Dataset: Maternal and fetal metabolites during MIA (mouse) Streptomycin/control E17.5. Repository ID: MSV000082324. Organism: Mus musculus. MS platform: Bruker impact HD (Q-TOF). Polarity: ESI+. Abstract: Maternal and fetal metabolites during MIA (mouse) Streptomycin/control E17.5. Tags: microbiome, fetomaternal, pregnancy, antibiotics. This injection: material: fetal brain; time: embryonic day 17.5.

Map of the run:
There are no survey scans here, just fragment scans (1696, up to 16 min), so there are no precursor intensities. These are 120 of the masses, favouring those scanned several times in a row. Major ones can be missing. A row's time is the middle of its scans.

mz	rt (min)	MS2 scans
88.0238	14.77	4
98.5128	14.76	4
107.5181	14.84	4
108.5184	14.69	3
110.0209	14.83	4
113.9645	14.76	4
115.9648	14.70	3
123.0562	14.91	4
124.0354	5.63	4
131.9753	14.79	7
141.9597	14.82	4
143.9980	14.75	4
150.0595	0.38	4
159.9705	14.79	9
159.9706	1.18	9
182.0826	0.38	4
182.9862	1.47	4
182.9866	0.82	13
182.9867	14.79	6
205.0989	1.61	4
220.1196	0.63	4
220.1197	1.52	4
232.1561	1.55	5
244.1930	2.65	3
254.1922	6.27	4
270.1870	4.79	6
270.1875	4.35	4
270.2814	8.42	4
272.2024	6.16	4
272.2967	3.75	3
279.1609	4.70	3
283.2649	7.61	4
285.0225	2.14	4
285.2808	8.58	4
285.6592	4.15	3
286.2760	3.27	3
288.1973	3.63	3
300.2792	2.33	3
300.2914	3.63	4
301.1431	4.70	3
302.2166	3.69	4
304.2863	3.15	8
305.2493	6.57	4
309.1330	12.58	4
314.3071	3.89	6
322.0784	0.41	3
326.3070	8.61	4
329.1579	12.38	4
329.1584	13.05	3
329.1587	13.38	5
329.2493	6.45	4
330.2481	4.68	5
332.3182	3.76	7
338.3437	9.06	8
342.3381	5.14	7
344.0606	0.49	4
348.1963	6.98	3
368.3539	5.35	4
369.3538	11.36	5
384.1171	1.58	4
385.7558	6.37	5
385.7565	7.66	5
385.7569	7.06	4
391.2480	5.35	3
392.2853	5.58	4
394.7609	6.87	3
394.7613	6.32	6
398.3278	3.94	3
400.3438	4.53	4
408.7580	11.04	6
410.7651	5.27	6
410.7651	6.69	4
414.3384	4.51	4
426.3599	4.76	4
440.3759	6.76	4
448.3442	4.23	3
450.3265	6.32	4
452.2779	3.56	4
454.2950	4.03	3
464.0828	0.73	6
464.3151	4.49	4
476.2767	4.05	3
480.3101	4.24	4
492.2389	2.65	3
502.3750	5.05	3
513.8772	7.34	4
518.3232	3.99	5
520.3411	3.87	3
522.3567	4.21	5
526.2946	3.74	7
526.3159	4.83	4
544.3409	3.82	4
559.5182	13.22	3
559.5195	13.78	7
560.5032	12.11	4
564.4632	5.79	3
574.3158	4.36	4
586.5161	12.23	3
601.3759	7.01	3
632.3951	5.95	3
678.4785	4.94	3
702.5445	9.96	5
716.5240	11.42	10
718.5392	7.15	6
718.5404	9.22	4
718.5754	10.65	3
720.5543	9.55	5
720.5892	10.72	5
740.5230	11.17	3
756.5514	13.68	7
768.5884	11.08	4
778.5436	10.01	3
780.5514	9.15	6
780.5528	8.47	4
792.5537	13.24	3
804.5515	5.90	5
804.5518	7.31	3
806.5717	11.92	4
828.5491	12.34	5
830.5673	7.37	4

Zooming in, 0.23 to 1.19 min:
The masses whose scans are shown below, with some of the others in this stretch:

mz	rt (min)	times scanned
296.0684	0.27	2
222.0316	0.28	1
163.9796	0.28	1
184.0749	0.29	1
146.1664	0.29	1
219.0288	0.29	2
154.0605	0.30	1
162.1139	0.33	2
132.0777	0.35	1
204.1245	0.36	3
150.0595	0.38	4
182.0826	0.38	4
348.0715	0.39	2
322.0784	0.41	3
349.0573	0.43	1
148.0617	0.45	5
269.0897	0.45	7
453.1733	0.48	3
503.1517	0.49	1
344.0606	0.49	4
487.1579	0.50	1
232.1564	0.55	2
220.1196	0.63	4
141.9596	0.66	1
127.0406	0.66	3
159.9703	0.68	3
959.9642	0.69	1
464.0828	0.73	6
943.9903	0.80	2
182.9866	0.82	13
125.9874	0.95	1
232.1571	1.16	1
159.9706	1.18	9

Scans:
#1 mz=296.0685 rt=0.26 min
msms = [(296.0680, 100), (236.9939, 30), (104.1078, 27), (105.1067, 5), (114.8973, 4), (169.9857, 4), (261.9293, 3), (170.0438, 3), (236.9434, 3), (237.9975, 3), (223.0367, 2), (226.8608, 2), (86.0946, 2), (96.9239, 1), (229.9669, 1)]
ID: Likely Glycero-3-phosphocholine, C[N+](C)(C)CCOP(=O)([O-])OCC(O)CO (C8H20NO6P, [M+K]+). Confidence 0.87. Class: Glycerophospholipids. This scan alone may not settle the call.
Fragment ions:
  104.1078 C5H14NO+ choline
  236.9939 C5H11KO6P+ (*CCOP(=O)([O-])OCC(O)CO)
  296.0680 precursor
Structure candidates for C8H20NO6P [M+K]+, most likely first:
  Glycero-3-phosphocholine, C[N+](C)(C)CCOP(=O)([O-])OCC(O)CO, p=0.87
  none of these, p=0.13

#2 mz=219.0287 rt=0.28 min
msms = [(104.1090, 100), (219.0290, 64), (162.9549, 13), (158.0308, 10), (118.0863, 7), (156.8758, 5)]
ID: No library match. Formula: undetermined.

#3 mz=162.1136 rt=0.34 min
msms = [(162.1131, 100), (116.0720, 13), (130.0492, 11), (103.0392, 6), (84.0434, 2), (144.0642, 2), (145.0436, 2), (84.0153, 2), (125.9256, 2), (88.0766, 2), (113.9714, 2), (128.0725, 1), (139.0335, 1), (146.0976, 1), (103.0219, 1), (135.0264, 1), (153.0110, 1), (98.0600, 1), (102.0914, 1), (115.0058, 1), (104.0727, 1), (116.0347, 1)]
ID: Ion formula probably C7H16NO3+.

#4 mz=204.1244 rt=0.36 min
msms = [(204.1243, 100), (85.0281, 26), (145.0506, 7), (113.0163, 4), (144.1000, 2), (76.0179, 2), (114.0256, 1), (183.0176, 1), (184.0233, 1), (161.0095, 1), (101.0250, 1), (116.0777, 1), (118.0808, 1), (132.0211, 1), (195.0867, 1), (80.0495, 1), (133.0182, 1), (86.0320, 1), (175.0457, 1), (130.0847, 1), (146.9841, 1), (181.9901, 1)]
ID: Composition C9H18NO4+; not identified further. This scan alone may not settle the call. Confidence 0.96.
Fragment ions:
  85.0281 C4H5O2+ (loss of C5H13NO2)
  101.0250 C4H5O3+ (loss of C5H13NO)
  145.0506 C6H9O4+ (loss of C3H9N)
  204.1243 precursor

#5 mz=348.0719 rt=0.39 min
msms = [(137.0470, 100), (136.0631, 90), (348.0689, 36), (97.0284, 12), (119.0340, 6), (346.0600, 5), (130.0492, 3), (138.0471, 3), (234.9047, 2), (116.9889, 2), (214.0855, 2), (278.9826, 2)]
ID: Likely adenosine 5'-monophosphate, Nc1ncnc2c1ncn2C1OC(COP(=O)(O)O)C(O)C1O (C10H14N5O7P, [M+H]+). Confidence 0.77. Class: Purine nucleotides.
Fragment ions:
  97.0284 C5H5O2+
  119.0340 C4H7O4+
  348.0689 precursor
Structure candidates for C10H14N5O7P [M+H]+, most likely first:
  adenosine 5'-monophosphate, Nc1ncnc2c1ncn2C1OC(COP(=O)(O)O)C(O)C1O, p=0.77
  3'-AMP, Nc1ncnc2c1ncn2C1OC(CO)C(OP(=O)(O)O)C1O, p=0.03
  none of these, p=0.20

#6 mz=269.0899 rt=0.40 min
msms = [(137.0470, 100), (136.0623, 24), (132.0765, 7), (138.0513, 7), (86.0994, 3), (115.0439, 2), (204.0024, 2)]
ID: Likely Inosine, O=c1nc[nH]c2c1ncn2C1OC(CO)C(O)C1O (C10H12N4O5, [M+H]+). Confidence 0.88. Class: Purine nucleosides.
Fragment ions:
  132.0765 C4H10N3O2+ (loss of C6H3NO3)
  136.0623 C4H10NO4+ (loss of C6H3N3O)
  137.0470 C5H5N4O+ (*n1cnc2c(=O)nc[nH]c21)
Structure candidates for C10H12N4O5 [M+H]+, most likely first:
  Inosine, O=c1nc[nH]c2c1ncn2C1OC(CO)C(O)C1O, p=0.88
  none of these, p=0.12

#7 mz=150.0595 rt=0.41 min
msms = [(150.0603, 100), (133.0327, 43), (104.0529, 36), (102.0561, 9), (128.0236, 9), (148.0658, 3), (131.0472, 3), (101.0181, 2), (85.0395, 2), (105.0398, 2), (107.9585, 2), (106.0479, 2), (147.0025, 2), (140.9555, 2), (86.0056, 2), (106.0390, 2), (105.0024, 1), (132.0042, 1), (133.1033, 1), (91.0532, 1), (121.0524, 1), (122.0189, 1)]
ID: Likely Methionine, CSCCC(N)C(=O)O (C5H11NO2S, [M+H]+). Confidence 0.85. Class: Carboxylic acids and derivatives. This scan alone may not settle the call.
Fragment ions:
  102.0561 C4H8NO2+ (loss of CH4S)
  104.0529 C4H10NS+ (loss of CH2O2)
  133.0327 C5H9O2S+ (loss of NH3)
  150.0603 precursor
Structure candidates for C5H11NO2S [M+H]+, most likely first:
  Methionine, CSCCC(N)C(=O)O, p=0.85
  none of these, p=0.15

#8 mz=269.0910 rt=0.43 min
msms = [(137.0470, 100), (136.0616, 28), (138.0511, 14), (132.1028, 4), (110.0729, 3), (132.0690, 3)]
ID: Likely Inosine, O=c1nc[nH]c2c1ncn2C1OC(CO)C(O)C1O (C10H12N4O5, [M+H]+). Confidence 0.90. Class: Purine nucleosides.
Fragment ions:
  136.0616 C4H10NO4+ (loss of C6H3N3O)
  137.0470 C5H5N4O+ (*n1cnc2c(=O)nc[nH]c21)
Structure candidates for C10H12N4O5 [M+H]+, most likely first:
  Inosine, O=c1nc[nH]c2c1ncn2C1OC(CO)C(O)C1O, p=0.90
  none of these, p=0.10

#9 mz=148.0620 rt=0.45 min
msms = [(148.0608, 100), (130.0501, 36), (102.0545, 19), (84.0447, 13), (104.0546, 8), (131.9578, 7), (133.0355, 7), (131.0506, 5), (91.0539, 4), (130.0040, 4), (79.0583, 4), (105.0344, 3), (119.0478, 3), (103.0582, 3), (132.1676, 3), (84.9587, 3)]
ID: [M+H]+ of C5H9NO4; best candidate, uncertain: glutamic acid, NC(CCC(=O)O)C(=O)O. This scan alone may not settle the call. Confidence 0.62.
Fragment ions:
  84.0447 C4H6NO+ (loss of CH2O2 + H2O)
  102.0545 C4H8NO2+ (loss of CH2O2)
  130.0501 C5H8NO3+ (loss of H2O)
  148.0608 precursor
Structure candidates for C5H9NO4 [M+H]+, most likely first:
  glutamic acid, NC(CCC(=O)O)C(=O)O, p=0.62
  none of these, p=0.38

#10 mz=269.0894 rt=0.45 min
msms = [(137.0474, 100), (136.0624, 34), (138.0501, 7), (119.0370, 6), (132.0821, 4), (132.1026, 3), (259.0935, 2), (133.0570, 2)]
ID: Likely Inosine, O=c1nc[nH]c2c1ncn2C1OC(CO)C(O)C1O (C10H12N4O5, [M+H]+). Confidence 0.89. Class: Purine nucleosides.
Fragment ions:
  119.0370 C5H3N4+ (loss of C5H10O5)
  132.0821 C9H10N+ (loss of CH3N3O5)
  136.0624 C4H10NO4+ (loss of C6H3N3O)
  137.0474 C5H5N4O+ (*n1cnc2c(=O)nc[nH]c21)
Structure candidates for C10H12N4O5 [M+H]+, most likely first:
  Inosine, O=c1nc[nH]c2c1ncn2C1OC(CO)C(O)C1O, p=0.89
  none of these, p=0.11

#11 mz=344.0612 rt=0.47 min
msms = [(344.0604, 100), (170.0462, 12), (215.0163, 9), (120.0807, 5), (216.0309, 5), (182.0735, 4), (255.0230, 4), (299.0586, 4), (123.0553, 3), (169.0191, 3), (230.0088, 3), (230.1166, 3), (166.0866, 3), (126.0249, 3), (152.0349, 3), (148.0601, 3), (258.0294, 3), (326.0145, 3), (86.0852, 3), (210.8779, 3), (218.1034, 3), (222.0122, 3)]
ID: Ion C11H15NNaO10+, likely [M+Na]+ of C11H15NO10; structure open. Confidence 0.90. Class: Carboxylic acids and derivatives. This ion alone may not settle the call.
Fragment ions:
  148.0601 C5H10NO4+ (loss of C6H5NaO6)
  152.0349 C7H6NO3+ (loss of C4H9NaO7)
  170.0462 C7H8NO4+ (loss of C4H7NaO6)
  215.0163 C6H8NaO7+ (loss of C5H7NO3)
  344.0604 precursor

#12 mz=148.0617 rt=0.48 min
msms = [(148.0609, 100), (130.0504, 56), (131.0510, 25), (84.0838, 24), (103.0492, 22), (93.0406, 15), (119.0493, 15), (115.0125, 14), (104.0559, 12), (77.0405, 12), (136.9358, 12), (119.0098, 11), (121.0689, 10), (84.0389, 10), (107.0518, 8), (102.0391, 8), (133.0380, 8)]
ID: Ion formula probably C5H10NO4+. This scan alone may not settle the call.

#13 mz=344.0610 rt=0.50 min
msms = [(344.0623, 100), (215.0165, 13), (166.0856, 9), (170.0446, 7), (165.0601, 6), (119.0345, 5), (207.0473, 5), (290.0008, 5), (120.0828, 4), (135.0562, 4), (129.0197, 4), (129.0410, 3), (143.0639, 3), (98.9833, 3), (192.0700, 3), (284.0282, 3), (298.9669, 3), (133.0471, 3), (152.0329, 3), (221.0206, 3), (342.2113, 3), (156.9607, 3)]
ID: Ion C11H15NNaO10+, likely [M+Na]+ of C11H15NO10; structure open. This ion alone may not settle the call. Confidence 0.72.
Fragment ions:
  119.0345 C4H7O4+
  120.0828 C8H10N+
  129.0197 C5H5O4+
  152.0329 C5H7NNaO3+ (loss of C6H8O7)
  207.0473 C5H12NaO7+ (loss of C6H3NO3)
  215.0165 C6H8NaO7+ (loss of C5H7NO3)
  344.0623 precursor

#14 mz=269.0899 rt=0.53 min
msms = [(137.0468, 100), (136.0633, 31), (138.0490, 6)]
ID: Best structure, with high confidence: Inosine, O=c1nc[nH]c2c1ncn2C1OC(CO)C(O)C1O (C10H12N4O5, [M+H]+). Confidence 0.91. Class: Purine nucleosides.
Fragment ions:
  137.0468 C5H5N4O+ (*n1cnc2c(=O)nc[nH]c21)
Structure candidates for C10H12N4O5 [M+H]+, most likely first:
  Inosine, O=c1nc[nH]c2c1ncn2C1OC(CO)C(O)C1O, p=0.91
  none of these, p=0.09

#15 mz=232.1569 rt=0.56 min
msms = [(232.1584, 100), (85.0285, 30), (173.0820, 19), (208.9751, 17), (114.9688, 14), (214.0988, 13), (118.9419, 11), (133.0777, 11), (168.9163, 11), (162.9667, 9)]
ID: Ion formula probably C11H22NO4+. This scan alone may not settle the call.

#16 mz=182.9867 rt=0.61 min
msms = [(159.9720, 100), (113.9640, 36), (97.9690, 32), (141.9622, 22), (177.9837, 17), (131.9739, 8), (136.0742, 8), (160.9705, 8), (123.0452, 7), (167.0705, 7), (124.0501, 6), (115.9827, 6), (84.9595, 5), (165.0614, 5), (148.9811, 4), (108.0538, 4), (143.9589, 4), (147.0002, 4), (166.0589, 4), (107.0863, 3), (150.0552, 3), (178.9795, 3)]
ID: Reads as inorganic or metal-containing ion. Confidence 0.80.

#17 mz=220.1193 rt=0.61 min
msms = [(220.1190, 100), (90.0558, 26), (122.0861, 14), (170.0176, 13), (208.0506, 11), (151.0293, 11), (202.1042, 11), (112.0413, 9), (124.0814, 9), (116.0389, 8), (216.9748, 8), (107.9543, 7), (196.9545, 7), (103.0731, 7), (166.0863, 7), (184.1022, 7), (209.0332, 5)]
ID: Ion C9H18NO5+, likely [M+H]+ of C9H17NO5; structure open.

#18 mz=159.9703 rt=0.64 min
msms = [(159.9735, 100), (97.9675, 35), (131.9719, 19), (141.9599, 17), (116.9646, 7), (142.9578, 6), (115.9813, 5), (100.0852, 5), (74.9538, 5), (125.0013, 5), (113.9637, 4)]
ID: Reads as inorganic or metal-containing ion. Confidence 0.80.

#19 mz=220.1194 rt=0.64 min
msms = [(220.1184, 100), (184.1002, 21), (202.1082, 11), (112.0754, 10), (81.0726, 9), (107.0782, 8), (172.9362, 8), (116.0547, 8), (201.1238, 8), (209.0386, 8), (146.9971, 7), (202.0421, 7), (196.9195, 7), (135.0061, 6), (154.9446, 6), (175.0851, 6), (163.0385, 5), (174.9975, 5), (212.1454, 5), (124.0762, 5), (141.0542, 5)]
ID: Composition C9H18NO5+; not identified further. This scan alone may not settle the call.

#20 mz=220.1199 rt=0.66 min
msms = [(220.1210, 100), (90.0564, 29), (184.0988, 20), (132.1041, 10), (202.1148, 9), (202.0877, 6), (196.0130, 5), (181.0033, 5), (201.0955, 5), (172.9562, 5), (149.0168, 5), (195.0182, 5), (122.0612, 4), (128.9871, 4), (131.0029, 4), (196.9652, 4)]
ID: Ion C9H18NO5+, likely [M+H]+ of C9H17NO5; structure open. Confidence 0.86.
Fragment ions:
  90.0564 C3H8NO2+ (loss of C6H10O3)
  122.0612 C7H8NO+
  132.1041 C6H14NO2+ (loss of C3H4O3)
  184.0988 C9H14NO3+ (loss of 2 H2O)
  220.1210 precursor
Structure candidates for C9H17NO5 [M+H]+, most likely first:
  pantothenic acid, CC(C)(CO)C(O)C(=O)NCCC(=O)O, p=0.33
  none of these, p=0.67

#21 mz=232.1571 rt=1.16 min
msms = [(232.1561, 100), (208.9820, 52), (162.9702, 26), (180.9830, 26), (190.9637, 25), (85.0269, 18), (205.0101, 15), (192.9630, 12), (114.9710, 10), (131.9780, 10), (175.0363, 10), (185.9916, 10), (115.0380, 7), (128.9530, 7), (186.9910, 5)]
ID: Ion formula probably C11H22NO4+. This scan alone may not settle the call. Much of the strong signal is not assigned to this ion.

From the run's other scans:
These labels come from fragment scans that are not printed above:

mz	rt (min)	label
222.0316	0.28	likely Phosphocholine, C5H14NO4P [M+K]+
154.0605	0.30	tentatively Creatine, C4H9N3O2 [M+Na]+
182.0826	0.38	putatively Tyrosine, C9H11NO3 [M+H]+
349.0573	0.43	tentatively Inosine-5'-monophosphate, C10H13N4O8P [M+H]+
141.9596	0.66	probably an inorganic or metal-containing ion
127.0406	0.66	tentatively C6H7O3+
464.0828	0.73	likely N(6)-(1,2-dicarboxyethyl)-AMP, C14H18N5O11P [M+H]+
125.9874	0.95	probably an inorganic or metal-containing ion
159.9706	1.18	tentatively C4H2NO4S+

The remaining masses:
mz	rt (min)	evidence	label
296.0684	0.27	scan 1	likely Glycero-3-phosphocholine, C8H20NO6P [M+K]+
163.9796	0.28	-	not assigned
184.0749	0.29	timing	probably [M+H]+ of the molecule that gives 222.0316 (likely Phosphocholine)
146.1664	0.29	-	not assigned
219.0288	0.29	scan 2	not assigned
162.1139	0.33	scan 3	tentatively C7H16NO3+
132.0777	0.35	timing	probably [M+H]+ of the molecule that gives 154.0605 (tentatively Creatine)
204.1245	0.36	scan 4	probably C9H18NO4+
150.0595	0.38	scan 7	likely Methionine, C5H11NO2S [M+H]+
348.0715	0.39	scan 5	likely adenosine 5'-monophosphate, C10H14N5O7P [M+H]+
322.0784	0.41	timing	probably [M+H]+ of the molecule that gives 344.0606 (C11H15NO10)
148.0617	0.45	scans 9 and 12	tentatively glutamic acid, C5H9NO4 [M+H]+
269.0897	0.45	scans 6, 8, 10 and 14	likely Inosine, C10H12N4O5 [M+H]+
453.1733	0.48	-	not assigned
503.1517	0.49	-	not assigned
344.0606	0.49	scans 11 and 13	probably C11H15NO10 [M+Na]+
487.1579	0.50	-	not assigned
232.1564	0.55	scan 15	tentatively C11H22NO4+
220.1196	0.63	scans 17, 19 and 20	probably C9H17NO5 [M+H]+
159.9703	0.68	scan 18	probably an inorganic or metal-containing ion
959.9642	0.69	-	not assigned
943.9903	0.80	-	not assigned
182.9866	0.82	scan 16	probably an inorganic or metal-containing ion
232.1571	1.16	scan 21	tentatively C11H22NO4+ (the spectrum may be mixed)

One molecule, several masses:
- At 0.28 min, 2 masses probably come from one molecule, likely Phosphocholine (C5H14NO4P): 222.0316 [M+K]+ and 184.0749 [M+H]+.
- At 0.30 min, 2 masses probably come from one molecule, tentatively Creatine (C4H9N3O2): 154.0605 [M+Na]+ and 132.0777 [M+H]+.
- At 0.49 min, 2 masses probably come from one molecule, C11H15NO10: 344.0606 [M+Na]+ and 322.0784 [M+H]+.